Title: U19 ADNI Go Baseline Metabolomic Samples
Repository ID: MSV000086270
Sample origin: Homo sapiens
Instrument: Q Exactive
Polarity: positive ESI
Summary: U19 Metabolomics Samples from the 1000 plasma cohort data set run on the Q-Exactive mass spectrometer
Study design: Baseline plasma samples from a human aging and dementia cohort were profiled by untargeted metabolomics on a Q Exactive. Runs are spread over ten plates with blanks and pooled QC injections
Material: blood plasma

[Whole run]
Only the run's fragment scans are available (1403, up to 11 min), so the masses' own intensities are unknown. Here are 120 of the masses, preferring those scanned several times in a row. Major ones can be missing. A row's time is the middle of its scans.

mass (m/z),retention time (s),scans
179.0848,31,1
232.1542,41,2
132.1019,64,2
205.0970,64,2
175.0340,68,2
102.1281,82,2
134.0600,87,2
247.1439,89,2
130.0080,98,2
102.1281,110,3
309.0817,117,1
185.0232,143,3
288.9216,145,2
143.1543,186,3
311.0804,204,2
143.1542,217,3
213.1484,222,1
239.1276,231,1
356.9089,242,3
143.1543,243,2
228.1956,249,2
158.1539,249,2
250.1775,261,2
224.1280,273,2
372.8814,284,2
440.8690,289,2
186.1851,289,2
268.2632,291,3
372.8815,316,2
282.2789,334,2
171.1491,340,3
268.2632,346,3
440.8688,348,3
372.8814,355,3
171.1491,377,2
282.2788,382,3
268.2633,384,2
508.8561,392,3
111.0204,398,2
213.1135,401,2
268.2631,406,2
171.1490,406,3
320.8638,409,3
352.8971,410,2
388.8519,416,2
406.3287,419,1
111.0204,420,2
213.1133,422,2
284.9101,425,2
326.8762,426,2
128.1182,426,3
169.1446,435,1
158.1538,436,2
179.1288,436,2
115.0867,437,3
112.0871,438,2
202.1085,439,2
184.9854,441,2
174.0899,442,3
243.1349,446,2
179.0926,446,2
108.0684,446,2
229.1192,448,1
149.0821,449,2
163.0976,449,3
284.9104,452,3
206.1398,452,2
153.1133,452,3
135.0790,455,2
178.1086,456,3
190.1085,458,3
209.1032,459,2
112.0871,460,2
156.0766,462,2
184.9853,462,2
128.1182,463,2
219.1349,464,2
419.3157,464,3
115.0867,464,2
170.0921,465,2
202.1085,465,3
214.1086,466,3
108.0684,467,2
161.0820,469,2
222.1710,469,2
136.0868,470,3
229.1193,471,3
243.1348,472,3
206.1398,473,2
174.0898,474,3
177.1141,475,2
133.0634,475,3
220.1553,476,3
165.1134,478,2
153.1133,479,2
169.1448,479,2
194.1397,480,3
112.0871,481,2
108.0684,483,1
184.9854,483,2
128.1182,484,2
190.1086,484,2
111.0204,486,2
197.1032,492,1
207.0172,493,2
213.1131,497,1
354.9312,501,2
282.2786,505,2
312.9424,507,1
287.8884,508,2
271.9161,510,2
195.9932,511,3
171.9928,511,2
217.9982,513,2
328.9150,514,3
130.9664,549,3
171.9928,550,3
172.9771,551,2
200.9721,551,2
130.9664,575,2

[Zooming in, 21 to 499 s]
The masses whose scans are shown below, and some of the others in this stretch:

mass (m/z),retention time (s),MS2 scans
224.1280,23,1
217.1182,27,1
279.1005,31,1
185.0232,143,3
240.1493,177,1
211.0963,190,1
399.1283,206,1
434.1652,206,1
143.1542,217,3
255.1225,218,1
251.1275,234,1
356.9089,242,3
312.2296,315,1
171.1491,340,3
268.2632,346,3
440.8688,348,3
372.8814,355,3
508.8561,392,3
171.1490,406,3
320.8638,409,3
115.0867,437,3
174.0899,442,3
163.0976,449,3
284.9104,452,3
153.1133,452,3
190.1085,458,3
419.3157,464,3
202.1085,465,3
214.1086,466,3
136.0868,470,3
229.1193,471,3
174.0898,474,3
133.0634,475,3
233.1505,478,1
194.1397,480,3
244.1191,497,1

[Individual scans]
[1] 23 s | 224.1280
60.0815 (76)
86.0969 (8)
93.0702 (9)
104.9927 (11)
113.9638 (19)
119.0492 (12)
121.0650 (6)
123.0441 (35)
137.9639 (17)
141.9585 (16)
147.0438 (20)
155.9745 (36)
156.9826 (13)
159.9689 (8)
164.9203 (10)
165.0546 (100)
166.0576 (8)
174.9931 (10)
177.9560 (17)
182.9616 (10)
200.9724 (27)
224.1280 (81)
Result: Ion formula C12H18NO3+; adduct and structure open. Estimated probability 1.00. Likely class: Carboxylic acids and derivatives.
Peak assignments:
  224.1280: C12H18NO3+ precursor
  165.0546: C9H9O3+ (loss of C3H9N)
  147.0438: C9H7O2+
  123.0441: C7H7O2+
  121.0650: C8H9O+
  119.0492: C8H7O+
  93.0702: C7H9+
  86.0969: C5H12N+
  60.0815: C3H10N+

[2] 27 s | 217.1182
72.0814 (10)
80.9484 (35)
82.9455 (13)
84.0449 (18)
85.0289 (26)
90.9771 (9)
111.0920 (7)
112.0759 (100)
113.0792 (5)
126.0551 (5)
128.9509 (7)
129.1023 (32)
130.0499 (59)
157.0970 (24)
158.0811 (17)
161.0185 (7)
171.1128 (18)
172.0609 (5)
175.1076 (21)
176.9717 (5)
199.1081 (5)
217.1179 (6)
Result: C9H17N2O4+; most likely C9H16N2O4 as [M+H]+. No structure assigned. Estimated probability 0.97. Likely class: Carboxylic acids and derivatives.
Peak assignments:
  217.1179: C9H17N2O4+ precursor
  199.1081: C9H15N2O3+ (loss of H2O)
  175.1076: C7H15N2O3+ (loss of C2H2O)
  172.0609: C7H10NO4+ (loss of C2H7N)
  171.1128: C8H15N2O2+ (loss of CH2O2)
  158.0811: C7H12NO3+ (loss of C2H5NO)
  157.0970: C7H13N2O2+ (loss of C2H4O2)
  130.0499: C5H8NO3+ (loss of C4H9NO)
  129.1023: C6H13N2O+ (loss of C3H4O3)
  126.0551: C6H8NO2+ (loss of C3H9NO2)
  112.0759: C6H10NO+
  111.0920: C6H11N2+
  85.0289: C4H5O2+
  84.0449: C4H6NO+
  72.0814: C4H10N+
Candidates for C9H16N2O4 [M+H]+, with the chance of each:
  0.47 N-acetyltheanine, CCNC(=O)CCC(NC(C)=O)C(=O)O
  0.53 something else

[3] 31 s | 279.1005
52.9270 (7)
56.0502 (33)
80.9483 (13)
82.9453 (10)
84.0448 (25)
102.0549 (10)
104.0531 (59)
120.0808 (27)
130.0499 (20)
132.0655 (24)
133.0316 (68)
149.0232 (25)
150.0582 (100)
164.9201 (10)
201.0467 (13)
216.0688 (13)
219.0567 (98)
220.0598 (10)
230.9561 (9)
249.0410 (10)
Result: C10H18N2O5S, [M+H]+: gamma-Glutamylmethionine or an isomer (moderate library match). CSCCC(NC(=O)CCC(N)C(=O)O)C(=O)O. Compound class: Organic acids and derivatives > Carboxylic acids and derivatives.
Peak assignments:
  216.0688: C9H14NO3S+ (loss of CH5NO2)
  150.0582: C5H12NO2S+
  133.0316: C5H9O2S+
  130.0499: C5H8NO3+
  104.0531: C4H10NS+
  102.0549: C4H8NO2+
  84.0448: C4H6NO+
  56.0502: C3H6N+

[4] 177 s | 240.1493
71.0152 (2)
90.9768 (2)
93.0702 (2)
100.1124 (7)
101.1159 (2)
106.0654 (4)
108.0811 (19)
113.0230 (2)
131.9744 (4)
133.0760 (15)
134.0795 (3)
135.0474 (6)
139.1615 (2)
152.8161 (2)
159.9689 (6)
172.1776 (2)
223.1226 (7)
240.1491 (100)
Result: Ditolylguanidine, Cc1ccccc1N=C(N)Nc1ccccc1C; C15H17N3, [M+H]+. No standard was run. Estimated probability 0.93. Likely class: Benzene and substituted derivatives.
Peak assignments:
  240.1491: C15H18N3+ precursor
  223.1226: C15H15N2+ (loss of NH3)
  133.0760: C8H9N2+ (*C(N)=Nc1ccccc1C)
  108.0811: C7H10N+ (*Nc1ccccc1C)
  106.0654: C7H8N+ (*Nc1ccccc1C)
  93.0702: C7H9+ (*c1ccccc1C)
Candidates for C15H17N3 [M+H]+, with the chance of each:
  0.93 Ditolylguanidine, Cc1ccccc1N=C(N)Nc1ccccc1C
  0.07 something else

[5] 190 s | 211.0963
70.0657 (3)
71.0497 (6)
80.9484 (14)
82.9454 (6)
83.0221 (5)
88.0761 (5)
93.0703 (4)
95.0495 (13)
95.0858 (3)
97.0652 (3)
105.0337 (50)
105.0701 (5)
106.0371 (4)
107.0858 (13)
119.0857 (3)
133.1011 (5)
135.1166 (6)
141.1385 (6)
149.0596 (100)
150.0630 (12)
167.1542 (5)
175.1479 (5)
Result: C11H15O4+; most likely C11H14O4 as [M+H]+. No structure assigned. Estimated probability 0.95. Likely class: Benzene and substituted derivatives.
Peak assignments:
  149.0596: C9H9O2+ (loss of C2H6O2)
  133.1011: C10H13+ (loss of CH2O4)
  107.0858: C8H11+
  105.0701: C8H9+
  105.0337: C7H5O+
  95.0495: C6H7O+
  71.0497: C4H7O+
Candidates for C11H14O4 [M+H]+, with the chance of each:
  0.37 2-(2-Hydroxyethoxy)ethyl benzoate, O=C(OCCOCCO)c1ccccc1
  0.63 something else

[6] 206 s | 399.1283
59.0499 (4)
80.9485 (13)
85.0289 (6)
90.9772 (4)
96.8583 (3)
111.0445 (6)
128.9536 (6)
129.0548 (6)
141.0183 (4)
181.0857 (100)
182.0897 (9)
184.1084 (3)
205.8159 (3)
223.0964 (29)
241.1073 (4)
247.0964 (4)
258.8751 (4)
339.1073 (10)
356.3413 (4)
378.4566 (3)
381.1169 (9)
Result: Ion formula C18H23O10+; adduct and structure open. Estimated probability 0.97.
Peak assignments:
  339.1073: C16H19O8+ (loss of C2H4O2)
  247.0964: C14H15O4+
  223.0964: C12H15O4+
  181.0857: C10H13O3+
  129.0548: C6H9O3+
  111.0445: C6H7O2+
  85.0289: C4H5O2+

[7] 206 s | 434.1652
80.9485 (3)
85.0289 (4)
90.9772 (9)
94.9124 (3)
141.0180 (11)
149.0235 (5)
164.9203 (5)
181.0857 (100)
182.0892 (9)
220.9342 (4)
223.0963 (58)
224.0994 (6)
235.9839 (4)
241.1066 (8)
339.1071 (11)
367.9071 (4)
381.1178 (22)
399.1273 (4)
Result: C18H28NO11+; most likely C18H24O11 as [M+NH4]+. No structure assigned. Estimated probability 0.99.
Peak assignments:
  381.1178: C18H21O9+ (loss of 2 H2O + NH3)
  339.1071: C16H19O8+
  241.1066: C12H17O5+
  223.0963: C12H15O4+
  181.0857: C10H13O3+
  149.0235: C8H5O3+
  141.0180: C6H5O4+
  85.0289: C4H5O2+

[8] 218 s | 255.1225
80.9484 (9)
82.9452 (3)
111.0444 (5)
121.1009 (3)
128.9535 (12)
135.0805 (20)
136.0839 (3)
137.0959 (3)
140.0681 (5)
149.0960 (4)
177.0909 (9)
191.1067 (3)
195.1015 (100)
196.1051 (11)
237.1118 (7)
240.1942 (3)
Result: C13H19O5+; most likely C13H18O5 as [M+H]+. No structure assigned. Estimated probability 0.97.
Peak assignments:
  237.1118: C13H17O4+ (loss of H2O)
  195.1015: C11H15O3+ (loss of C2H4O2)
  177.0909: C11H13O2+ (loss of C2H6O3)
  149.0960: C10H13O+
  135.0805: C9H11O+
  111.0444: C6H7O2+
Candidates for C13H18O5 [M+H]+, with the chance of each:
  0.49 3,4-dimethyl-5-carboxyethyl-2-furanbutanoic acid, Cc1c(CCCC(=O)O)oc(CCC(=O)O)c1C
  0.11 4-methyl-5-carboxyethyl-2-furanpentanoic acid, Cc1cc(CCCCC(=O)O)oc1CCC(=O)O
  0.40 something else

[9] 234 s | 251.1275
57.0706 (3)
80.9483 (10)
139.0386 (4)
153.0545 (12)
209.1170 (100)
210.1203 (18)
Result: Ion formula C14H19O4+; adduct and structure open. Estimated probability 1.00.
Peak assignments:
  209.1170: C12H17O3+ (loss of C2H2O)
  153.0545: C8H9O3+ (loss of C6H10O)
  139.0386: C7H7O3+
Candidates, with the chance of each:
  0.12 CCCCCc1oc(CCC(=O)O)c(C(=O)O)c1C as [M+H-H2O]+
  0.10 (7-methoxy-2,2-dimethyl-3,4-dihydrochromen-6-yl) acetate, COc1cc2c(cc1OC(C)=O)CCC(C)(C)O2 as [M+H]+
  0.78 something else

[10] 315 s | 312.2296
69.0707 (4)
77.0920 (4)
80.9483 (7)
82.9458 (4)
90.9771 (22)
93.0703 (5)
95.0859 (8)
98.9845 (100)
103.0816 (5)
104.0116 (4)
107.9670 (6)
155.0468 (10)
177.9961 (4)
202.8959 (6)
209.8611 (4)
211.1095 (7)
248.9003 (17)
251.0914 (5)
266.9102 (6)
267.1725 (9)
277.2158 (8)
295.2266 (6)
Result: Ion formula C16H35KNO2+; adduct and structure open. This ion alone may not settle the call. Estimated probability 0.98.
Peak assignments:
  267.1725: C14H28KO2+ (loss of C2H7N)
  211.1095: C10H20KO2+
  155.0468: C6H12KO2+
  98.9845: C2H4KO2+
  95.0859: C7H11+
  93.0703: C7H9+
  69.0707: C5H9+

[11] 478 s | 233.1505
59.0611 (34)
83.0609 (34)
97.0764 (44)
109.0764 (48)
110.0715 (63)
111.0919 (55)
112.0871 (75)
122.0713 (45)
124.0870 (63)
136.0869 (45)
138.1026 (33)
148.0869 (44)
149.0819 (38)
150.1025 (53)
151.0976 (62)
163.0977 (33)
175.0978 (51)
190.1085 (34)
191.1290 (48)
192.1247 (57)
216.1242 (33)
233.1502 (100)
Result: Ion formula C11H17N6+; adduct and structure open. This ion alone may not settle the call. Estimated probability 0.98.
Peak assignments:
  233.1502: C11H17N6+ precursor
  216.1242: C11H14N5+ (loss of NH3)
  192.1247: C9H14N5+ (loss of C2H3N)
  191.1290: C10H15N4+ (loss of CH2N2)
  190.1085: C9H12N5+ (loss of C2H5N)
  175.0978: C9H11N4+ (loss of C2H6N2)
  163.0977: C8H11N4+ (loss of C3H6N2)
  151.0976: C7H11N4+ (loss of C4H6N2)
  150.1025: C8H12N3+ (loss of C3H5N3)
  149.0819: C7H9N4+ (loss of C4H8N2)
  148.0869: C8H10N3+ (loss of C3H7N3)
  138.1026: C7H12N3+ (loss of C4H5N3)
  136.0869: C7H10N3+ (loss of C4H7N3)
  124.0870: C6H10N3+
  122.0713: C6H8N3+
  112.0871: C5H10N3+
  111.0919: C6H11N2+
  110.0715: C5H8N3+
  109.0764: C6H9N2+
  97.0764: C5H9N2+
  83.0609: C4H7N2+
  59.0611: C2H7N2+

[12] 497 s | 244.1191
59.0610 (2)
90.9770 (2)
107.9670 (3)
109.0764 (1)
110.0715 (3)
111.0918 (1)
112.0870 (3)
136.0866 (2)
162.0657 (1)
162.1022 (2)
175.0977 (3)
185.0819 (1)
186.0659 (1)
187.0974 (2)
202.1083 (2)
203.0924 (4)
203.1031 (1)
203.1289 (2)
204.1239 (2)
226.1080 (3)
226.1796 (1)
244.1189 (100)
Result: Level 4: C12H14N5O+.
Peak assignments:
  244.1189: C12H14N5O+ precursor
  226.1080: C12H12N5+ (loss of H2O)
  203.0924: C10H11N4O+ (loss of C2H3N)
  202.1083: C10H12N5+ (loss of C2H2O)
  187.0974: C10H11N4+ (loss of C2H3NO)
  186.0659: C10H8N3O+ (loss of C2H6N2)
  185.0819: C10H9N4+ (loss of C2H5NO)
  175.0977: C9H11N4+ (loss of C3H3NO)
  162.1022: C9H12N3+ (loss of C3H2N2O)
  162.0657: C8H8N3O+ (loss of C4H6N2)
  136.0866: C7H10N3+
  112.0870: C5H10N3+
  111.0918: C6H11N2+
  110.0715: C5H8N3+
  109.0764: C6H9N2+
  59.0610: C2H7N2+

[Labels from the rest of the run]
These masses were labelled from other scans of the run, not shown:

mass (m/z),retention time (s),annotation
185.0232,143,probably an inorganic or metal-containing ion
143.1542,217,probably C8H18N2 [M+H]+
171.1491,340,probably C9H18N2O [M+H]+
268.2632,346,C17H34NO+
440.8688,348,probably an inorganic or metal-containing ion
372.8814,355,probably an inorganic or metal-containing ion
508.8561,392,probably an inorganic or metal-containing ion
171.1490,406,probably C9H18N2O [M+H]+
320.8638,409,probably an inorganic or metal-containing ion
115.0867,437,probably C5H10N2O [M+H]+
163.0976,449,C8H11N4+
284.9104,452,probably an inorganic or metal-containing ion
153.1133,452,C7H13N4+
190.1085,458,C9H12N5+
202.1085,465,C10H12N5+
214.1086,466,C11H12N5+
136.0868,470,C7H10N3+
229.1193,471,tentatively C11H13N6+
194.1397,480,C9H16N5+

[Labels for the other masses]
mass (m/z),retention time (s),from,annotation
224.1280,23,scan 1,C12H18NO3+
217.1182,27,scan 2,probably C9H16N2O4 [M+H]+
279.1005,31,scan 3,"tentatively gamma-Glutamylmethionine or an isomer, C10H18N2O5S [M+H]+"
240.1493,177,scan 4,"Ditolylguanidine, C15H17N3 [M+H]+, usually a lab contaminant"
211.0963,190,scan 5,probably C11H14O4 [M+H]+
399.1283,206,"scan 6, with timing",probably [M+H-H2O]+ of the molecule that gives 434.1652 (C18H24O11)
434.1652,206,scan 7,probably C18H24O11 [M+NH4]+
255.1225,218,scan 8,probably C13H18O5 [M+H]+
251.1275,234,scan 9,C14H19O4+
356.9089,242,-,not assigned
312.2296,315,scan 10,probably C16H35KNO2+
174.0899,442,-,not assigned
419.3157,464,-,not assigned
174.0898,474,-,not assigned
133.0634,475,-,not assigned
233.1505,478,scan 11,probably C11H17N6+
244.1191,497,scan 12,C12H14N5O+

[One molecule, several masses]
- At 206 s, 2 masses probably come from one molecule, C18H24O11: 434.1652 [M+NH4]+ and 399.1283 [M+H-H2O]+.